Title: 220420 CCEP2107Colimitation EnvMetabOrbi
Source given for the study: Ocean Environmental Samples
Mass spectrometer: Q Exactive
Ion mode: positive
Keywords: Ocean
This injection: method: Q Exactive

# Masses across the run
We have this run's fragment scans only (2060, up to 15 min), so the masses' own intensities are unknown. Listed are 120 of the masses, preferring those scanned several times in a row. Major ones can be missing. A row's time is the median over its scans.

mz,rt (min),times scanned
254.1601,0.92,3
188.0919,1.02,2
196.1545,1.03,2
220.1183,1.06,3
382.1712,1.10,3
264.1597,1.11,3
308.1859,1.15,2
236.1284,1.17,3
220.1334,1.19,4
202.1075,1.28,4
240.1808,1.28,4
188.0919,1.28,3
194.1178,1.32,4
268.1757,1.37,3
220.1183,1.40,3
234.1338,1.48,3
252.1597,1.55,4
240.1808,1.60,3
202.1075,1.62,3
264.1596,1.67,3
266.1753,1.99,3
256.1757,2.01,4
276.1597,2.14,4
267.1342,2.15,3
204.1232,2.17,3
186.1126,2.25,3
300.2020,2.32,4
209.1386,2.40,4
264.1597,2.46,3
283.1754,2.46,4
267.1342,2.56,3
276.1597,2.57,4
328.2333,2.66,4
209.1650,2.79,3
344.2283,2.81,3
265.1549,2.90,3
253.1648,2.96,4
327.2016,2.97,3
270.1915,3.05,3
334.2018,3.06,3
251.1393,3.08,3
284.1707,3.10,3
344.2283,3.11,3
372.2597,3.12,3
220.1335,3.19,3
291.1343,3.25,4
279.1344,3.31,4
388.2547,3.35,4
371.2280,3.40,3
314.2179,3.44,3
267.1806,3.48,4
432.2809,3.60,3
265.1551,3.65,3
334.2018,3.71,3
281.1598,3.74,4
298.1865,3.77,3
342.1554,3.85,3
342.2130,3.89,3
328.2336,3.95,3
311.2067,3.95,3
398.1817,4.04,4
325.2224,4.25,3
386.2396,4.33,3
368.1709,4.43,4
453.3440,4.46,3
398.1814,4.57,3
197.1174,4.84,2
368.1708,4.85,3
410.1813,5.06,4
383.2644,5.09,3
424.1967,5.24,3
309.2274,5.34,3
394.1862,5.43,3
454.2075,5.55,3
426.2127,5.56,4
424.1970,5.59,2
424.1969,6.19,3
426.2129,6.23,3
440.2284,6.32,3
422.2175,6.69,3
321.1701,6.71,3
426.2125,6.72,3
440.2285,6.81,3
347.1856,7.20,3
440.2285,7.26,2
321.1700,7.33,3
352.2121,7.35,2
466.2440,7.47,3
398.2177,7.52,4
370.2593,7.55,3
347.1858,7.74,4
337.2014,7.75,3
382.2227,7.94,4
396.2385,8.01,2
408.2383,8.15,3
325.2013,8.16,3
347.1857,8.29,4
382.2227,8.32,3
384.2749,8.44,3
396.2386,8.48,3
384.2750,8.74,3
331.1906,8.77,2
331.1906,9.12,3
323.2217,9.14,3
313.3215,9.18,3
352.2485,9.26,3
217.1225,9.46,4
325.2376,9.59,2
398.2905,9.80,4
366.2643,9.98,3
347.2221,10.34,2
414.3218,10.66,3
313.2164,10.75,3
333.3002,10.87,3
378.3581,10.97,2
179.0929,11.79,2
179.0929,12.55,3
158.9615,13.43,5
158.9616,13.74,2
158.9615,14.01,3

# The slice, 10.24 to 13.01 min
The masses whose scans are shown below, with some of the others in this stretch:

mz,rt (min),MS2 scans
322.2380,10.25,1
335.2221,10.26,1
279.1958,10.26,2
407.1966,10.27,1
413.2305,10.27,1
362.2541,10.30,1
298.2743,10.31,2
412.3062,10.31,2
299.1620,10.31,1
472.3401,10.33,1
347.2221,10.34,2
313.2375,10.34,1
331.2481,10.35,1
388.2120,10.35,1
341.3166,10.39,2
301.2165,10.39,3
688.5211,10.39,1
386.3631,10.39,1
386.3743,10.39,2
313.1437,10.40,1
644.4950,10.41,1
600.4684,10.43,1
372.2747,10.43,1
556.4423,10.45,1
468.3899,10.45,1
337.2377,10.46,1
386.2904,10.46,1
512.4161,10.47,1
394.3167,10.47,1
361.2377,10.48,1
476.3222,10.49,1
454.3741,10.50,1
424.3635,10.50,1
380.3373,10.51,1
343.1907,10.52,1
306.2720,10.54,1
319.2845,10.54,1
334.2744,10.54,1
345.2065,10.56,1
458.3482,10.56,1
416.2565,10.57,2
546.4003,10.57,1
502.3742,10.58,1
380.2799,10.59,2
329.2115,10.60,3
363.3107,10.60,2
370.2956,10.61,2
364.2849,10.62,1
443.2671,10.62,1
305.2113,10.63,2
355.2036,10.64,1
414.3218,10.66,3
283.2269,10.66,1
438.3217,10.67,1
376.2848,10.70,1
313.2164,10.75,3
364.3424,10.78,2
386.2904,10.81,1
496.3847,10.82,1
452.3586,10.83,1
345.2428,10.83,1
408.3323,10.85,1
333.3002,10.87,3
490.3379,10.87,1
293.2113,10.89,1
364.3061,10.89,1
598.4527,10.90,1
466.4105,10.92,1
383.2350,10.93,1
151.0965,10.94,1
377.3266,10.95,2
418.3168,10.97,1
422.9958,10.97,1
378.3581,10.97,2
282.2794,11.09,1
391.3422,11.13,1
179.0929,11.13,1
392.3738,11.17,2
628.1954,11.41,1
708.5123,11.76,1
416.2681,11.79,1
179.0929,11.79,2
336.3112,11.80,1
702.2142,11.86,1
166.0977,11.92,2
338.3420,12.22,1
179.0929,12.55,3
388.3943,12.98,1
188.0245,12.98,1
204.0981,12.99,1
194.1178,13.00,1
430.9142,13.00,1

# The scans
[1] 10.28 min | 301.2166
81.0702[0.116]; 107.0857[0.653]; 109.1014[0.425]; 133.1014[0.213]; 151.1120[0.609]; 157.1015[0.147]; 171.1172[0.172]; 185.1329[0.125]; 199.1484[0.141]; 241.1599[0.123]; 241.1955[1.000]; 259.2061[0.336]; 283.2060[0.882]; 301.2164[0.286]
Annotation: The ion is C20H29O2+. (p = 1.00).
Peak formulas, by exact mass: m/z 301.2164 C20H29O2+ precursor | m/z 283.2060 C20H27O+ | m/z 259.2061 C18H27O+ | m/z 241.1955 C18H25+ | m/z 241.1599 C17H21O+ | m/z 199.1484 C15H19+ | m/z 185.1329 C14H17+ | m/z 171.1172 C13H15+ | m/z 157.1015 C12H13+ | m/z 151.1120 C10H15O+ | m/z 133.1014 C10H13+ | m/z 109.1014 C8H13+ | m/z 107.0857 C8H11+ | m/z 81.0702 C6H9+

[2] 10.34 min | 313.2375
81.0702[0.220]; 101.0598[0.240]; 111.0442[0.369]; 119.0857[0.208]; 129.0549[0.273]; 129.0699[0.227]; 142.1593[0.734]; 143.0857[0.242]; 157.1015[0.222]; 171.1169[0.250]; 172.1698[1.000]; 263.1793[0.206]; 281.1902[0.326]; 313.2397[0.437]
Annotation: The ion is C18H33O4+. A better scan would help confirm this. (p = 0.98).
Peak formulas, by exact mass: m/z 313.2397 C18H33O4+ precursor | m/z 171.1169 C13H15+ | m/z 157.1015 C12H13+ | m/z 143.0857 C11H11+ | m/z 129.0699 C10H9+ | m/z 129.0549 C6H9O3+ | m/z 119.0857 C9H11+ | m/z 111.0442 C6H7O2+ | m/z 101.0598 C5H9O2+ | m/z 81.0702 C6H9+

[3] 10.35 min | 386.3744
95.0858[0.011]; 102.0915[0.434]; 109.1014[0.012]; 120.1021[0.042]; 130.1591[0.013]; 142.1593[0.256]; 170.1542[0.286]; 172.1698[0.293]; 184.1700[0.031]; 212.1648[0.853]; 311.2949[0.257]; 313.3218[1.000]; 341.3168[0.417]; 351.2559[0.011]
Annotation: Ion formula probably C22H48N3O2+. A better scan would help confirm this. (p = 0.84).
Peak formulas, by exact mass: m/z 341.3168 C20H41N2O2+ | m/z 313.3218 C19H41N2O+ | m/z 311.2949 C20H39O2+ | m/z 212.1648 C12H22NO2+ | m/z 172.1698 C10H22NO+ | m/z 170.1542 C10H20NO+ | m/z 142.1593 C9H20N+ | m/z 120.1021 C5H14NO2+ | m/z 102.0915 C5H12NO+

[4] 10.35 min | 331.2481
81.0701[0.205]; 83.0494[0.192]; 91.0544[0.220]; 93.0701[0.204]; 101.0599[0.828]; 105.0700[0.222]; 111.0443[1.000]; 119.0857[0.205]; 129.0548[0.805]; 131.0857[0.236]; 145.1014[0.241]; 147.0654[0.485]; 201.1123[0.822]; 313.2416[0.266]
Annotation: Ion C18H35O5+, likely [M+H]+ of C18H34O5; structure open. (p = 0.98).
Peak formulas, by exact mass: m/z 201.1123 C10H17O4+ | m/z 147.0654 C6H11O4+ | m/z 145.1014 C11H13+ | m/z 131.0857 C10H11+ | m/z 129.0548 C6H9O3+ | m/z 119.0857 C9H11+ | m/z 111.0443 C6H7O2+ | m/z 105.0700 C8H9+ | m/z 101.0599 C5H9O2+ | m/z 93.0701 C7H9+ | m/z 91.0544 C7H7+ | m/z 83.0494 C5H7O+ | m/z 81.0701 C6H9+

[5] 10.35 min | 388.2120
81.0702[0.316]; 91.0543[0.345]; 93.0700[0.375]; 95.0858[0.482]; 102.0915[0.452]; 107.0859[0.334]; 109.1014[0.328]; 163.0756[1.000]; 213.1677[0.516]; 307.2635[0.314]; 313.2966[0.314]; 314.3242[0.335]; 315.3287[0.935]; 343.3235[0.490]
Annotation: The ion is C22H30NO5+. A better scan would help confirm this. (p = 0.94).
Peak formulas, by exact mass: m/z 163.0756 C10H11O2+ | m/z 109.1014 C8H13+ | m/z 107.0859 C8H11+ | m/z 95.0858 C7H11+ | m/z 93.0700 C7H9+ | m/z 91.0543 C7H7+ | m/z 81.0702 C6H9+

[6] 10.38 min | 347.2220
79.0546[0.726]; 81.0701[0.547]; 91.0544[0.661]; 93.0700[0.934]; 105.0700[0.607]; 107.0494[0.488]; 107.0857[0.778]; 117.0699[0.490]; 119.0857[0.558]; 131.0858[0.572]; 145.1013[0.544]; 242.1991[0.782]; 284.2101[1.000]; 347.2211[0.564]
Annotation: Ion C21H31O4+, likely [M+H]+ of C21H30O4; structure open. (p = 0.86).
Peak formulas, by exact mass: m/z 347.2211 C21H31O4+ precursor | m/z 145.1013 C11H13+ | m/z 131.0858 C10H11+ | m/z 119.0857 C9H11+ | m/z 117.0699 C9H9+ | m/z 107.0857 C8H11+ | m/z 107.0494 C7H7O+ | m/z 105.0700 C8H9+ | m/z 93.0700 C7H9+ | m/z 91.0544 C7H7+ | m/z 81.0701 C6H9+ | m/z 79.0546 C6H7+

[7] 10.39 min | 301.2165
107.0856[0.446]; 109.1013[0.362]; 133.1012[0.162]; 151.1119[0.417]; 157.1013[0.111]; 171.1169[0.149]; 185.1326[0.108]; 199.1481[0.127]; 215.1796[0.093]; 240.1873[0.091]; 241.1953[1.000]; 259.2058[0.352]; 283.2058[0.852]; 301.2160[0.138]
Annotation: The ion is C20H29O2+. (p = 1.00).
Peak formulas, by exact mass: m/z 301.2160 C20H29O2+ precursor | m/z 283.2058 C20H27O+ | m/z 259.2058 C18H27O+ | m/z 241.1953 C18H25+ | m/z 215.1796 C16H23+ | m/z 199.1481 C15H19+ | m/z 185.1326 C14H17+ | m/z 171.1169 C13H15+ | m/z 157.1013 C12H13+ | m/z 151.1119 C10H15O+ | m/z 133.1012 C10H13+ | m/z 109.1013 C8H13+ | m/z 107.0856 C8H11+

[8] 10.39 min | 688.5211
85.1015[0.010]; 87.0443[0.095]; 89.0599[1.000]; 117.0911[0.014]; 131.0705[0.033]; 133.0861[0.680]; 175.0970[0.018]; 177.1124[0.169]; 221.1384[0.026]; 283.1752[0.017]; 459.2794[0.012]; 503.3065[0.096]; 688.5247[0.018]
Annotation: Ion C34H74NO12+, likely [M+NH4]+ of C34H70O12; structure open. (p = 0.89).
Peak formulas, by exact mass: m/z 688.5247 C34H74NO12+ precursor | m/z 503.3065 C22H47O12+ | m/z 177.1124 C8H17O4+ | m/z 133.0861 C6H13O3+ | m/z 89.0599 C4H9O2+ | m/z 87.0443 C4H7O2+
Structure candidates for C34H70O12 [M+NH4]+, most likely first: CCCCCCCCCCCCOCCOCCOCCOCCOCCOCCOCCOCCOCCOCCOCCO, p=0.36 | CCCCCCCCCCC(C)OCCOCCOCCOCCOCCOCCOCCOCCOCCOCCOCCO (in silico), p=0.04 | none of these, p=0.60

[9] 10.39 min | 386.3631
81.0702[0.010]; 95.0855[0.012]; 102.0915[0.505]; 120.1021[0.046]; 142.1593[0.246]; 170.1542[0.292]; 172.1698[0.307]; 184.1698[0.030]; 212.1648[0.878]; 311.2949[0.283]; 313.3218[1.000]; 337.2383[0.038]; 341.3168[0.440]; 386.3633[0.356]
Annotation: The ion is C23H48NO3+. (p = 0.97). Likely class: Fatty Acyls.
Peak formulas, by exact mass: m/z 386.3633 C23H48NO3+ precursor | m/z 311.2949 C20H39O2+ | m/z 212.1648 C12H22NO2+ | m/z 172.1698 C10H22NO+ | m/z 170.1542 C10H20NO+ | m/z 142.1593 C9H20N+ | m/z 120.1021 C5H14NO2+ | m/z 102.0915 C5H12NO+
Structure candidates for C23H47NO3 [M+H]+, most likely first: 2-[2-hydroxyethyl(methyl)amino]ethyl octadecanoate, CCCCCCCCCCCCCCCCCC(=O)OCCN(C)CCO, p=0.11 | none of these, p=0.89

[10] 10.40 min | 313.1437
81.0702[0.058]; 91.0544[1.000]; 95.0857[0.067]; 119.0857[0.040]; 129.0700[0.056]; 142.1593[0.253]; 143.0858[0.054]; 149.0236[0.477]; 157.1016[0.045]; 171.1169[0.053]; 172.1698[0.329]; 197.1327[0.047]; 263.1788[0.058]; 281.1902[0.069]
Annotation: Ion C19H21O4+, likely [M+H]+ of C19H20O4; structure open. (p = 0.93).
Peak formulas, by exact mass: m/z 197.1327 C15H17+ | m/z 171.1169 C13H15+ | m/z 157.1016 C12H13+ | m/z 149.0236 C8H5O3+ | m/z 143.0858 C11H11+ | m/z 129.0700 C10H9+ | m/z 95.0857 C7H11+ | m/z 91.0544 C7H7+ | m/z 81.0702 C6H9+

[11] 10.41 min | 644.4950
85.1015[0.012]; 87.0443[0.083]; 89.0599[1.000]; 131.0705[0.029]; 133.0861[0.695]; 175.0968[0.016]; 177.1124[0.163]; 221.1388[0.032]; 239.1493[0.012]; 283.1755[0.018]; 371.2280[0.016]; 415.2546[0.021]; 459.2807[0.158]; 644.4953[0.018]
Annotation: Level 3: related to the [M+NH4]+ ion of Polidocanol, CCCCCCCCCCCCOCCOCCOCCOCCOCCOCCOCCOCCOCCO, with +C2H4O (+44.0262 Da). Formula C32H66O11, [M+NH4]+. Treat the relationship as a lead only.
Peak formulas, by exact mass: m/z 644.4953 C32H70NO11+ precursor | m/z 459.2807 C20H43O11+ | m/z 415.2546 C18H39O10+ | m/z 371.2280 C16H35O9+ | m/z 283.1755 C12H27O7+ | m/z 239.1493 C10H23O6+ | m/z 221.1388 C10H21O5+ | m/z 177.1124 C8H17O4+ | m/z 175.0968 C8H15O4+ | m/z 133.0861 C6H13O3+ | m/z 131.0705 C6H11O3+ | m/z 89.0599 C4H9O2+ | m/z 87.0443 C4H7O2+ | m/z 85.1015 C6H13+

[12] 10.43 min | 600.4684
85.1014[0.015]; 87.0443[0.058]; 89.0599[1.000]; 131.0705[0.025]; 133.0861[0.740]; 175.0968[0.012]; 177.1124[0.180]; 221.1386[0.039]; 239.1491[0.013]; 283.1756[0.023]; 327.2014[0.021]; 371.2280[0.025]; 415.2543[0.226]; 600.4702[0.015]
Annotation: Likely Polidocanol, CCCCCCCCCCCCOCCOCCOCCOCCOCCOCCOCCOCCOCCO or a close isomer (C30H62O10, [M+NH4]+). (p = 0.86). Likely class: Organooxygen compounds.
Peak formulas, by exact mass: m/z 600.4702 C30H66NO10+ precursor | m/z 415.2543 C18H39O10+ | m/z 177.1124 C8H17O4+ | m/z 133.0861 C6H13O3+ | m/z 89.0599 C4H9O2+ | m/z 87.0443 C4H7O2+

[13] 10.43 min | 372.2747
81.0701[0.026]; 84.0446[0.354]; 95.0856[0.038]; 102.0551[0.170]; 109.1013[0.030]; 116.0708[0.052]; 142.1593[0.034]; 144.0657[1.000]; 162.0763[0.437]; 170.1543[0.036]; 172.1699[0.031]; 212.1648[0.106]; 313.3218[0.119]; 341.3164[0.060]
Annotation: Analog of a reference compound (CCCCCCCCCCCCCC(=O)NC(CCC(=O)O)C(=O)O); mass difference +14.0157, +CH2. Ion C20H38NO5+, neutral C20H37NO5. Likely change: one more CH2 (methylated form or homolog). The formula is firmer than the structure.
Peak formulas, by exact mass: m/z 162.0763 C6H12NO4+ | m/z 144.0657 C6H10NO3+ | m/z 116.0708 C5H10NO2+ | m/z 109.1013 C8H13+ | m/z 102.0551 C4H8NO2+ | m/z 95.0856 C7H11+ | m/z 84.0446 C4H6NO+ | m/z 81.0701 C6H9+

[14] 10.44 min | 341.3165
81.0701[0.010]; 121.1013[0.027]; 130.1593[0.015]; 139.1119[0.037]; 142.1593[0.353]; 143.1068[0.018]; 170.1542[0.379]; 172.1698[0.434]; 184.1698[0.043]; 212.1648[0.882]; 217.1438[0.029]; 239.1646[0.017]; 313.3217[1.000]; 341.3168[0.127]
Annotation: Ion C20H41N2O2+, likely [M+H]+ of C20H40N2O2; structure open. (p = 0.99).
Peak formulas, by exact mass: m/z 341.3168 C20H41N2O2+ precursor | m/z 313.3217 C19H41N2O+ | m/z 212.1648 C12H22NO2+ | m/z 184.1698 C11H22NO+ | m/z 172.1698 C10H22NO+ | m/z 170.1542 C10H20NO+ | m/z 142.1593 C9H20N+

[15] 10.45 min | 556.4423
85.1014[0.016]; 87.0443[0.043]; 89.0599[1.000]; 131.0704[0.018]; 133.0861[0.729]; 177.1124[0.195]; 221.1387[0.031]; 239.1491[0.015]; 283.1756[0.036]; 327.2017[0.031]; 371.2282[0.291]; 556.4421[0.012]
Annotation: Likely Octaethylene glycol monododecyl ether, CCCCCCCCCCCCOCCOCCOCCOCCOCCOCCOCCOCCO or a close isomer (C28H58O9, [M+NH4]+). (p = 0.75).
Peak formulas, by exact mass: m/z 556.4421 C28H62NO9+ precursor | m/z 371.2282 C16H35O9+ | m/z 177.1124 C8H17O4+ | m/z 133.0861 C6H13O3+ | m/z 89.0599 C4H9O2+ | m/z 87.0443 C4H7O2+

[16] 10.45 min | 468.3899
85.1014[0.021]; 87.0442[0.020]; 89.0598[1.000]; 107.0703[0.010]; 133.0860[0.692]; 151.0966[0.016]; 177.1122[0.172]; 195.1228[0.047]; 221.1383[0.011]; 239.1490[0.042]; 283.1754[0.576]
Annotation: Ion C24H54NO7+, likely [M+NH4]+ of C24H50O7; structure open. (p = 0.84).
Peak formulas, by exact mass: m/z 283.1754 C12H27O7+ | m/z 239.1490 C10H23O6+ | m/z 195.1228 C8H19O5+
Structure candidates for C24H50O7 [M+NH4]+, most likely first: Hexaethylene glycol monododecyl ether, CCCCCCCCCCCCOCCOCCOCCOCCOCCOCCO, p=0.29 | CCCCCCCCCCC(C)OCCOCCOCCOCCOCCOCCO (in silico), p=0.05 | none of these, p=0.66

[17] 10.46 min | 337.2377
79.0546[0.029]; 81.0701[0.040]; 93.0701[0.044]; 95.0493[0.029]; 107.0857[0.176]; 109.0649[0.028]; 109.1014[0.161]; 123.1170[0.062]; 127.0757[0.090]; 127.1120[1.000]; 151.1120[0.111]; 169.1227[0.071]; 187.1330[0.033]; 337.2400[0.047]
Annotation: The ion is C20H33O4+. (p = 0.99).
Peak formulas, by exact mass: m/z 337.2400 C20H33O4+ precursor | m/z 169.1227 C10H17O2+ | m/z 151.1120 C10H15O+ | m/z 127.1120 C8H15O+ | m/z 127.0757 C7H11O2+ | m/z 123.1170 C9H15+ | m/z 109.1014 C8H13+ | m/z 107.0857 C8H11+ | m/z 93.0701 C7H9+ | m/z 81.0701 C6H9+

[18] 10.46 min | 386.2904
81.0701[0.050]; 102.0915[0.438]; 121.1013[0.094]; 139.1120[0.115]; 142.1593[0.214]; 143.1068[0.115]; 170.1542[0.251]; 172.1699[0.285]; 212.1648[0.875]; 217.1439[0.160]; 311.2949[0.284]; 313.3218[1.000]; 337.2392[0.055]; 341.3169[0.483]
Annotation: Ion formula probably C21H40NO5+. A better scan would help confirm this. (p = 0.80).
Peak formulas, by exact mass: m/z 311.2949 C20H39O2+ | m/z 217.1439 C11H21O4+ | m/z 212.1648 C12H22NO2+ | m/z 172.1699 C10H22NO+ | m/z 170.1542 C10H20NO+ | m/z 143.1068 C8H15O2+ | m/z 139.1120 C9H15O+ | m/z 121.1013 C9H13+ | m/z 81.0701 C6H9+

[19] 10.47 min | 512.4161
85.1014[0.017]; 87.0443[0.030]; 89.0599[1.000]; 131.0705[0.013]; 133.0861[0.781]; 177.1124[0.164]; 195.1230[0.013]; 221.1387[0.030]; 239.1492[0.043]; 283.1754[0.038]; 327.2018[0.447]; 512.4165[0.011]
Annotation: Ion C26H58NO8+, likely [M+NH4]+ of C26H54O8; structure open. (p = 0.96).
Peak formulas, by exact mass: m/z 512.4165 C26H58NO8+ precursor | m/z 327.2018 C14H31O8+ | m/z 239.1492 C10H23O6+ | m/z 177.1124 C8H17O4+ | m/z 133.0861 C6H13O3+ | m/z 89.0599 C4H9O2+

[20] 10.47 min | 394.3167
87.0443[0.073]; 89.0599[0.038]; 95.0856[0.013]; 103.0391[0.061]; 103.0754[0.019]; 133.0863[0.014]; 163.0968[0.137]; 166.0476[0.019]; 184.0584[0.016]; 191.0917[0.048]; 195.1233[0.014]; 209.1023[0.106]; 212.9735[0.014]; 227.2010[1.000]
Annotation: The ion is C20H44NO6+. A better scan would help confirm this. Some main peaks are unassigned, so the spectrum may be mixed.

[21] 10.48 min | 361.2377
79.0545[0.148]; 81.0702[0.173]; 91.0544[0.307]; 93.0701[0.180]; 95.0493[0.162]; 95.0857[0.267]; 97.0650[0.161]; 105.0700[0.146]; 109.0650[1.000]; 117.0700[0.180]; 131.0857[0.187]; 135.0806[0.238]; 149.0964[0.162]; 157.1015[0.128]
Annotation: The ion is C22H33O4+. (p = 1.00).
Peak formulas, by exact mass: m/z 157.1015 C12H13+ | m/z 149.0964 C10H13O+ | m/z 135.0806 C9H11O+ | m/z 131.0857 C10H11+ | m/z 117.0700 C9H9+ | m/z 109.0650 C7H9O+ | m/z 105.0700 C8H9+ | m/z 97.0650 C6H9O+ | m/z 95.0857 C7H11+ | m/z 95.0493 C6H7O+ | m/z 93.0701 C7H9+ | m/z 91.0544 C7H7+ | m/z 81.0702 C6H9+ | m/z 79.0545 C6H7+

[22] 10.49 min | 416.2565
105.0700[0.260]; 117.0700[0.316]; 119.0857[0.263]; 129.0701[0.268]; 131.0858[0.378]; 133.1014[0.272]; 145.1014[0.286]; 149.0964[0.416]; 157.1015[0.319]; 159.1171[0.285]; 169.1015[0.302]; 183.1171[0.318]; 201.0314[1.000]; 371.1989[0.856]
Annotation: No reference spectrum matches. Candidate ion formulas, none certain: C21H39NO5P+ 0.30. Mass differences fit C2H7N to 371.1989. By mass alone: 169.1015 C13H13+, 159.1171 C12H15+, 157.1015 C12H13+, 149.0964 C10H13O+, 145.1014 C11H13+, 133.1014 C10H13+, 131.0858 C10H11+, 129.0701 C10H9+, 119.0857 C9H11+, 117.0700 C9H9+, 105.0700 C8H9+.

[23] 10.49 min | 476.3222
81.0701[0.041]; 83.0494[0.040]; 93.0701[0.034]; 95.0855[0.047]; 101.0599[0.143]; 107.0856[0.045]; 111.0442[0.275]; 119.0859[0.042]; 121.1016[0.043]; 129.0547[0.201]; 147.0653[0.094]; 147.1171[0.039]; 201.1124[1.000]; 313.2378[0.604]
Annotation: [M+NH4]+ of C24H42O8; a weak lead is 6-[12-(5-carboxypentanoyloxy)dodecoxy]-6-oxohexanoic acid, O=C(O)CCCCC(=O)OCCCCCCCCCCCCOC(=O)CCCCC(=O)O or something close to it. (p = 0.52).
Peak formulas, by exact mass: m/z 313.2378 C18H33O4+ | m/z 201.1124 C10H17O4+ | m/z 147.0653 C6H11O4+ | m/z 129.0547 C6H9O3+ | m/z 121.1016 C9H13+ | m/z 119.0859 C9H11+ | m/z 111.0442 C6H7O2+ | m/z 107.0856 C8H11+ | m/z 101.0599 C5H9O2+ | m/z 95.0855 C7H11+ | m/z 83.0494 C5H7O+ | m/z 81.0701 C6H9+

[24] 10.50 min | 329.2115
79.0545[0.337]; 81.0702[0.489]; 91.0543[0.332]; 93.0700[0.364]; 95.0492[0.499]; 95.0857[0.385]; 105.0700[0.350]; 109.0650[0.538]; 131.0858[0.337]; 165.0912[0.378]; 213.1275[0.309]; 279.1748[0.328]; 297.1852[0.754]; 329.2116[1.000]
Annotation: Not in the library, but it fragments like Gestodene (C#CC1(O)C=CC2C3CCC4=CC(=O)CCC4C3CCC21CC) offset by +18.0106 = +H2O. Ion formula C21H29O3+. Treat the relationship as a lead only.
Peak formulas, by exact mass: m/z 329.2116 C21H29O3+ precursor | m/z 213.1275 C15H17O+ | m/z 165.0912 C10H13O2+ | m/z 131.0858 C10H11+ | m/z 109.0650 C7H9O+ | m/z 105.0700 C8H9+ | m/z 95.0857 C7H11+ | m/z 93.0700 C7H9+ | m/z 91.0543 C7H7+ | m/z 81.0702 C6H9+ | m/z 79.0545 C6H7+

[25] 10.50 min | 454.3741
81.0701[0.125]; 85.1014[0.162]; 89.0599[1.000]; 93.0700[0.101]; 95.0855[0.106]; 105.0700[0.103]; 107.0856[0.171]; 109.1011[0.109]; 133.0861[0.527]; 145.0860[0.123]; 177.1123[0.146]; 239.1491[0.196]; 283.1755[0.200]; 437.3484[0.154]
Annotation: Ion formula probably C23H52NO7+. (p = 0.57).
Peak formulas, by exact mass: m/z 437.3484 C23H49O7+ | m/z 283.1755 C12H27O7+ | m/z 239.1491 C10H23O6+ | m/z 177.1123 C8H17O4+ | m/z 145.0860 C7H13O3+ | m/z 133.0861 C6H13O3+ | m/z 109.1011 C8H13+ | m/z 107.0856 C8H11+ | m/z 105.0700 C8H9+ | m/z 95.0855 C7H11+ | m/z 93.0700 C7H9+ | m/z 89.0599 C4H9O2+ | m/z 85.1014 C6H13+ | m/z 81.0701 C6H9+

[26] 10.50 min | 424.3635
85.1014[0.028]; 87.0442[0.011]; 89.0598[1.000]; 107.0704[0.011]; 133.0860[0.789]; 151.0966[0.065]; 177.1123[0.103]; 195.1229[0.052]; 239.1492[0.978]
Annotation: Likely Laureth-5, CCCCCCCCCCCCOCCOCCOCCOCCOCCO or a close isomer (C22H46O6, [M+NH4]+). (p = 0.78).
Peak formulas, by exact mass: m/z 239.1492 C10H23O6+ | m/z 195.1229 C8H19O5+ | m/z 151.0966 C6H15O4+
Structure candidates for C22H46O6 [M+NH4]+, most likely first: Laureth-5, CCCCCCCCCCCCOCCOCCOCCOCCOCCO, p=0.49 | CCCCCCCCCCC(C)OCCOCCOCCOCCOCCO, p=0.17 | CCCCCCCCCC(CC)OCCOCCOCCOCCOCCO, p=0.09 | CCCCCCCC(CCCC)OCCOCCOCCOCCOCCO, p=0.04 | none of these, p=0.21

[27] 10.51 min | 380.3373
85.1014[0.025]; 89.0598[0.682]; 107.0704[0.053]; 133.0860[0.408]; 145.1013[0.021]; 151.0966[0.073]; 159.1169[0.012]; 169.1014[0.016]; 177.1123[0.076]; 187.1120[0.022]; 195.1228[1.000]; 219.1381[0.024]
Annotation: [M+NH4]+ of C20H42O5; a weak lead is 3,6,9,12-Tetraoxatetracosan-1-ol, CCCCCCCCCCCCOCCOCCOCCOCCO or something close to it. (p = 0.69). Likely class: Organooxygen compounds.
Peak formulas, by exact mass: m/z 195.1228 C8H19O5+ | m/z 151.0966 C6H15O4+ | m/z 107.0704 C4H11O3+

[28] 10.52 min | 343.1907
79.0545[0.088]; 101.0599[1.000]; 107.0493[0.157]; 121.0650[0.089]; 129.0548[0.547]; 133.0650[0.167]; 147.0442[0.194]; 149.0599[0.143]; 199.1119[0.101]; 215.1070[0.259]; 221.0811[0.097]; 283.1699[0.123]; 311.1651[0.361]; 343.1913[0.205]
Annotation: The ion is C21H27O4+. (p = 0.99).
Peak formulas, by exact mass: m/z 343.1913 C21H27O4+ precursor | m/z 311.1651 C20H23O3+ | m/z 283.1699 C19H23O2+ | m/z 221.0811 C12H13O4+ | m/z 215.1070 C14H15O2+ | m/z 199.1119 C14H15O+ | m/z 149.0599 C9H9O2+ | m/z 147.0442 C9H7O2+ | m/z 133.0650 C9H9O+ | m/z 129.0548 C6H9O3+ | m/z 121.0650 C8H9O+ | m/z 107.0493 C7H7O+ | m/z 101.0599 C5H9O2+ | m/z 79.0545 C6H7+

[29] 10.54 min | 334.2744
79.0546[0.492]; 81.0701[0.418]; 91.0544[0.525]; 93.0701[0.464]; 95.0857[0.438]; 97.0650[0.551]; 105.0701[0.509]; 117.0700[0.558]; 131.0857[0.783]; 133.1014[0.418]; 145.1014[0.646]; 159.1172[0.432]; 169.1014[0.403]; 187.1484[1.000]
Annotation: Ion C21H36NO2+, likely [M+NH4]+ of C21H32O2; structure open. (p = 0.85).
Peak formulas, by exact mass: m/z 187.1484 C14H19+ | m/z 169.1014 C13H13+ | m/z 159.1172 C12H15+ | m/z 145.1014 C11H13+ | m/z 133.1014 C10H13+ | m/z 131.0857 C10H11+ | m/z 117.0700 C9H9+ | m/z 105.0701 C8H9+ | m/z 97.0650 C6H9O+ | m/z 95.0857 C7H11+ | m/z 93.0701 C7H9+ | m/z 91.0544 C7H7+ | m/z 81.0701 C6H9+ | m/z 79.0546 C6H7+

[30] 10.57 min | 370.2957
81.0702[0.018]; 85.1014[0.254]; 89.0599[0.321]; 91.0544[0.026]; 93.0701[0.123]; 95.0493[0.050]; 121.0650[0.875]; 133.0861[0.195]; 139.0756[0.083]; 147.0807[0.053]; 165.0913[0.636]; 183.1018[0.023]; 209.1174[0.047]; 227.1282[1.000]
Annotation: Ion C21H40NO4+, likely [M+NH4]+ of C21H36O4; structure open. (p = 0.99). Likely class: Phenol ethers.
Peak formulas, by exact mass: m/z 227.1282 C12H19O4+ | m/z 165.0913 C10H13O2+ | m/z 147.0807 C10H11O+ | m/z 139.0756 C8H11O2+ | m/z 121.0650 C8H9O+ | m/z 95.0493 C6H7O+ | m/z 93.0701 C7H9+ | m/z 85.1014 C6H13+
Structure candidates for C21H36O4 [M+NH4]+, most likely first: CCCCCCC(C)(C)c1ccc(OCCOCCOCCO)cc1, p=0.29 | none of these, p=0.71

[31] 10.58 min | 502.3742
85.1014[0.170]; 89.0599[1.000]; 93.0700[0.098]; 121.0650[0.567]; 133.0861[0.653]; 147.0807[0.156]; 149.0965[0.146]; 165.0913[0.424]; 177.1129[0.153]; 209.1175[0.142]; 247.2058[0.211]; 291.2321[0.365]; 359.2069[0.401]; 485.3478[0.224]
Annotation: The ion is C27H52NO7+. (p = 1.00).
Peak formulas, by exact mass: m/z 485.3478 C27H49O7+ | m/z 359.2069 C18H31O7+ | m/z 247.2058 C17H27O+ | m/z 209.1175 C12H17O3+ | m/z 165.0913 C10H13O2+ | m/z 149.0965 C10H13O+ | m/z 147.0807 C10H11O+ | m/z 121.0650 C8H9O+ | m/z 93.0700 C7H9+ | m/z 85.1014 C6H13+

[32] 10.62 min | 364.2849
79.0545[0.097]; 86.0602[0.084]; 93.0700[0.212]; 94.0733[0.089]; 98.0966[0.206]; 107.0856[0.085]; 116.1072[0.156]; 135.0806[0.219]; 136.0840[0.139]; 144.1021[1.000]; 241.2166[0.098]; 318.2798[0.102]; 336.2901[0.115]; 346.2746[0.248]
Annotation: The ion is C22H38NO3+. (p = 1.00).
Peak formulas, by exact mass: m/z 346.2746 C22H36NO2+ | m/z 336.2901 C21H38NO2+ | m/z 318.2798 C21H36NO+ | m/z 241.2166 C15H29O2+ | m/z 144.1021 C7H14NO2+ | m/z 135.0806 C9H11O+ | m/z 116.1072 C6H14NO+ | m/z 107.0856 C8H11+ | m/z 98.0966 C6H12N+ | m/z 93.0700 C7H9+ | m/z 86.0602 C4H8NO+ | m/z 79.0545 C6H7+

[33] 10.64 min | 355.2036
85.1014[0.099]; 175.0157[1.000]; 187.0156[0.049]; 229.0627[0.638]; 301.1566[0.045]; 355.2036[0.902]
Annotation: Ion C19H32O4P+, likely [M+H]+ of C19H31O4P; structure open. (p = 0.93).
Peak formulas, by exact mass: m/z 355.2036 C19H32O4P+ precursor | m/z 301.1566 C15H26O4P+ | m/z 229.0627 C10H14O4P+ | m/z 187.0156 C7H8O4P+ | m/z 175.0157 C6H8O4P+ | m/z 85.1014 C6H13+

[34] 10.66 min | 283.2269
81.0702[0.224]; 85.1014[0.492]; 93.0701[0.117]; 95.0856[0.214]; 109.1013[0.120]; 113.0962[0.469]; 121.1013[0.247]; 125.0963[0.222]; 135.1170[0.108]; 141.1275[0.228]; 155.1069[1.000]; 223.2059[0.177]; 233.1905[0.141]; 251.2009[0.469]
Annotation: The ion is C17H31O3+. (p = 1.00).
Peak formulas, by exact mass: m/z 251.2009 C16H27O2+ | m/z 233.1905 C16H25O+ | m/z 223.2059 C15H27O+ | m/z 155.1069 C9H15O2+ | m/z 141.1275 C9H17O+ | m/z 135.1170 C10H15+ | m/z 125.0963 C8H13O+ | m/z 121.1013 C9H13+ | m/z 113.0962 C7H13O+ | m/z 109.1013 C8H13+ | m/z 95.0856 C7H11+ | m/z 93.0701 C7H9+ | m/z 85.1014 C6H13+ | m/z 81.0702 C6H9+

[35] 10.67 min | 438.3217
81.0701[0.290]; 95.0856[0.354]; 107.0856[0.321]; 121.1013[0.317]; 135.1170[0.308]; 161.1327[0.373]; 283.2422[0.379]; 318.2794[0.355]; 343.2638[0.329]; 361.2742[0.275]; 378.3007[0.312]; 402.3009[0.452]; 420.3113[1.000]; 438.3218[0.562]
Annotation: The ion is C25H44NO5+. (p = 0.99).
Peak formulas, by exact mass: m/z 438.3218 C25H44NO5+ precursor | m/z 420.3113 C25H42NO4+ | m/z 402.3009 C25H40NO3+ | m/z 378.3007 C23H40NO3+ | m/z 361.2742 C23H37O3+ | m/z 343.2638 C23H35O2+ | m/z 318.2794 C21H36NO+ | m/z 161.1327 C12H17+ | m/z 135.1170 C10H15+ | m/z 121.1013 C9H13+ | m/z 107.0856 C8H11+ | m/z 95.0856 C7H11+ | m/z 81.0701 C6H9+

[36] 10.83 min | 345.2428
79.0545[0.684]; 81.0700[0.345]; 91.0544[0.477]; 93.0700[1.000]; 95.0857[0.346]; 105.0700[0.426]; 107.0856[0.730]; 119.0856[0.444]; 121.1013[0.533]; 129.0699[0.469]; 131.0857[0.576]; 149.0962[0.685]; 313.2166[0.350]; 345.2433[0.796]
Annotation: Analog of 7-ethenyl-1,4a,7-trimethyl-6-oxo-2,3,4,8,8a,9,10,10a-octahydrophenanthrene-1-carboxylic acid (C=CC1(C)CC2CCC3C(C)(C(=O)O)CCCC3(C)C2=CC1=O); mass difference +28.0313, +C2H4. So [M+H]+ of C22H32O3. The formula is firmer than the structure.
Peak formulas, by exact mass: m/z 345.2433 C22H33O3+ precursor | m/z 149.0962 C10H13O+ | m/z 131.0857 C10H11+ | m/z 129.0699 C10H9+ | m/z 121.1013 C9H13+ | m/z 119.0856 C9H11+ | m/z 107.0856 C8H11+ | m/z 105.0700 C8H9+ | m/z 95.0857 C7H11+ | m/z 93.0700 C7H9+ | m/z 91.0544 C7H7+ | m/z 81.0700 C6H9+ | m/z 79.0545 C6H7+

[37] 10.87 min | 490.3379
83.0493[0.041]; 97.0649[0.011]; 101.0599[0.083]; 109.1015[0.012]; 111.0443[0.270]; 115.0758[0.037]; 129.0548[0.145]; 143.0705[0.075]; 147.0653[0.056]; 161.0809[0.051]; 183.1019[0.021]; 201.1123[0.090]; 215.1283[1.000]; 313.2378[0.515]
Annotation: The ion is C25H48NO8+. (p = 0.99).
Peak formulas, by exact mass: m/z 313.2378 C18H33O4+ | m/z 215.1283 C11H19O4+ | m/z 201.1123 C10H17O4+ | m/z 161.0809 C7H13O4+ | m/z 147.0653 C6H11O4+ | m/z 143.0705 C7H11O3+ | m/z 129.0548 C6H9O3+ | m/z 111.0443 C6H7O2+ | m/z 101.0599 C5H9O2+ | m/z 83.0493 C5H7O+

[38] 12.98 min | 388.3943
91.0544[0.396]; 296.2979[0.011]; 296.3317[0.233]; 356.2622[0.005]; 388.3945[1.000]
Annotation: N-Benzyldimethylstearyl ammonium, CCCCCCCCCCCCCCCCCC[N+](C)(C)Cc1ccccc1 or a close isomer (C27H50N, [M]+). (p = 0.97).
Peak formulas, by exact mass: m/z 388.3945 C27H50N+ precursor | m/z 296.3317 C20H42N+ | m/z 91.0544 C7H7+

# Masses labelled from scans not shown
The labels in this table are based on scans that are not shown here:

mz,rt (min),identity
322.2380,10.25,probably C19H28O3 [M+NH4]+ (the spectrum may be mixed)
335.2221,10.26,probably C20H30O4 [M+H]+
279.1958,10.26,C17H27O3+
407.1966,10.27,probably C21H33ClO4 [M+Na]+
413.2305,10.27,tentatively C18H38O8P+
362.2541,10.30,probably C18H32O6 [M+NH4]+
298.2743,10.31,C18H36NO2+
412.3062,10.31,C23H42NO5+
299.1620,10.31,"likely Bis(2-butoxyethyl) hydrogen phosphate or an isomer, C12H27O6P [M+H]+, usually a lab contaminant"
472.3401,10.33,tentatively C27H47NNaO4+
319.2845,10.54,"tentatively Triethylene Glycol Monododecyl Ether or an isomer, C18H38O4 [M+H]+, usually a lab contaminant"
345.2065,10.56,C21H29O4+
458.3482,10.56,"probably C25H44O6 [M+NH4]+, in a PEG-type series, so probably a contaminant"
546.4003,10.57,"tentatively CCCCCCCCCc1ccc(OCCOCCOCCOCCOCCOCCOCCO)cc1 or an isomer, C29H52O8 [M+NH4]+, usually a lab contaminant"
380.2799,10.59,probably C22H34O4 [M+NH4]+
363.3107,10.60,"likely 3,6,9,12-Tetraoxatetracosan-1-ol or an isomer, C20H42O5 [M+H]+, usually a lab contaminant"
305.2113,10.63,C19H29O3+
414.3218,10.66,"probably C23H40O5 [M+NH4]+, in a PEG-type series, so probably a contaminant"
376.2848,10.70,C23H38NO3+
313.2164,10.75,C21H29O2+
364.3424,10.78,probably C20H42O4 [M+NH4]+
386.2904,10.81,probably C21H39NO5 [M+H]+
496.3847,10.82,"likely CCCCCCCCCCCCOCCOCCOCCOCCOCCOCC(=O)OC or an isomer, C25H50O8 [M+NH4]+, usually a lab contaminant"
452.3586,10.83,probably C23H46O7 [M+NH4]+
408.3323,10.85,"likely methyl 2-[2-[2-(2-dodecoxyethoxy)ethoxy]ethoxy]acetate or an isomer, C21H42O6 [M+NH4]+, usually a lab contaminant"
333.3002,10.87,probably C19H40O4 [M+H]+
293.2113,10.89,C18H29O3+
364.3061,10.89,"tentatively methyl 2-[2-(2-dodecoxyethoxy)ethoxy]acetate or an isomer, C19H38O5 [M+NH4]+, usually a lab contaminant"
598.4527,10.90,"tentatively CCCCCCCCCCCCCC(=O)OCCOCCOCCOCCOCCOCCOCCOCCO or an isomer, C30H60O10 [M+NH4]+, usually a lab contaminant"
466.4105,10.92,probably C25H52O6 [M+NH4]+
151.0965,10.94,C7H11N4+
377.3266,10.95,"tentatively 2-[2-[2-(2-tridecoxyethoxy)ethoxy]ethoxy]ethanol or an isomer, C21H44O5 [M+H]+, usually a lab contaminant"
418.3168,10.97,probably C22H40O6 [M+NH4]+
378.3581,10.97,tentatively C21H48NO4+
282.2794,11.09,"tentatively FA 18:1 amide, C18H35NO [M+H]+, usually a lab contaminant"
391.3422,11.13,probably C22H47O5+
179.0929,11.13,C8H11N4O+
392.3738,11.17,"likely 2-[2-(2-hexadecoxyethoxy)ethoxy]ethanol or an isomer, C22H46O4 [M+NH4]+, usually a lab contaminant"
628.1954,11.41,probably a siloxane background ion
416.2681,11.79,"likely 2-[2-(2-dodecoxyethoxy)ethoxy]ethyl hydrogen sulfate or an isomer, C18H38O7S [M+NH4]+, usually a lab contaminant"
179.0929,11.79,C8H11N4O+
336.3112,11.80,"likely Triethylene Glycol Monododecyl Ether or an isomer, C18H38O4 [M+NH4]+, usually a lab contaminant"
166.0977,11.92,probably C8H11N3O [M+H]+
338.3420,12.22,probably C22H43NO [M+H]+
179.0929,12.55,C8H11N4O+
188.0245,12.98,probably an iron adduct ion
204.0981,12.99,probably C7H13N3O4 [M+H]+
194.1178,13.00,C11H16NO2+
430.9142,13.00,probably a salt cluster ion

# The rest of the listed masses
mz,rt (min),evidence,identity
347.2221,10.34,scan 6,probably C21H30O4 [M+H]+
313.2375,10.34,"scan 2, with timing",probably [M+H-H2O]+ of the molecule that gives 331.2481 (C18H34O5)
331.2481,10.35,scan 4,probably C18H34O5 [M+H]+
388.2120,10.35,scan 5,probably C22H30NO5+
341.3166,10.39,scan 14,probably C20H40N2O2 [M+H]+
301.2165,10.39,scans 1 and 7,C20H29O2+
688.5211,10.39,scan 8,"probably C34H70O12 [M+NH4]+, in a PEG-type series, so probably a contaminant"
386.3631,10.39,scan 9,C23H48NO3+
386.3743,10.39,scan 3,tentatively C22H48N3O2+
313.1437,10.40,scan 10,probably C19H20O4 [M+H]+
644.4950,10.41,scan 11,"probably C32H66O11 [M+NH4]+, in a PEG-type series, so probably a contaminant"
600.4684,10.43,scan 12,"likely Polidocanol or an isomer, C30H62O10 [M+NH4]+, usually a lab contaminant"
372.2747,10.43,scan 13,C20H38NO5+
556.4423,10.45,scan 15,"likely Octaethylene glycol monododecyl ether or an isomer, C28H58O9 [M+NH4]+, usually a lab contaminant"
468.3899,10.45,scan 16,"probably C24H50O7 [M+NH4]+, in a PEG-type series, so probably a contaminant"
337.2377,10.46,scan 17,C20H33O4+
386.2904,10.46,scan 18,tentatively C21H40NO5+
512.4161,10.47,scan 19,"probably C26H54O8 [M+NH4]+, in a PEG-type series, so probably a contaminant"
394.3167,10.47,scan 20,probably C20H44NO6+ (the spectrum may be mixed)
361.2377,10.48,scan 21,C22H33O4+
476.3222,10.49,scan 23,"tentatively 6-[12-(5-carboxypentanoyloxy)dodecoxy]-6-oxohexanoic acid or an isomer, C24H42O8 [M+NH4]+, usually a lab contaminant"
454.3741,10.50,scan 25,tentatively C23H52NO7+
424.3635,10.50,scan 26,"likely Laureth-5 or an isomer, C22H46O6 [M+NH4]+, usually a lab contaminant"
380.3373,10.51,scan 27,"tentatively 3,6,9,12-Tetraoxatetracosan-1-ol or an isomer, C20H42O5 [M+NH4]+, usually a lab contaminant"
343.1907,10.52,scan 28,C21H27O4+
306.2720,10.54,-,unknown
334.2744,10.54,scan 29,probably C21H32O2 [M+NH4]+
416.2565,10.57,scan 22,unknown
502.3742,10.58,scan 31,"C27H52NO7+, in a PEG-type series, so probably a contaminant"
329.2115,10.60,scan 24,C21H29O3+
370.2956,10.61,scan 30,"probably C21H36O4 [M+NH4]+, in a PEG-type series, so probably a contaminant"
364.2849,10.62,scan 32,C22H38NO3+
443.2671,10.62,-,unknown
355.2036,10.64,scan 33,probably C19H31O4P [M+H]+
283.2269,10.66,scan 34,C17H31O3+
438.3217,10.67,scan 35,C25H44NO5+
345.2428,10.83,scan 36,probably C22H32O3 [M+H]+
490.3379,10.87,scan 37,C25H48NO8+
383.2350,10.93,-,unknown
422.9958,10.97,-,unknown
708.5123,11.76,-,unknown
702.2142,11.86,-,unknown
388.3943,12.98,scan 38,"N-Benzyldimethylstearyl ammonium or an isomer, C27H50N [M]+, usually a lab contaminant"

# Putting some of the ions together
- At 10.35 min, 2 masses probably come from one molecule, C18H34O5: 331.2481 [M+H]+ and 313.2375 [M+H-H2O]+.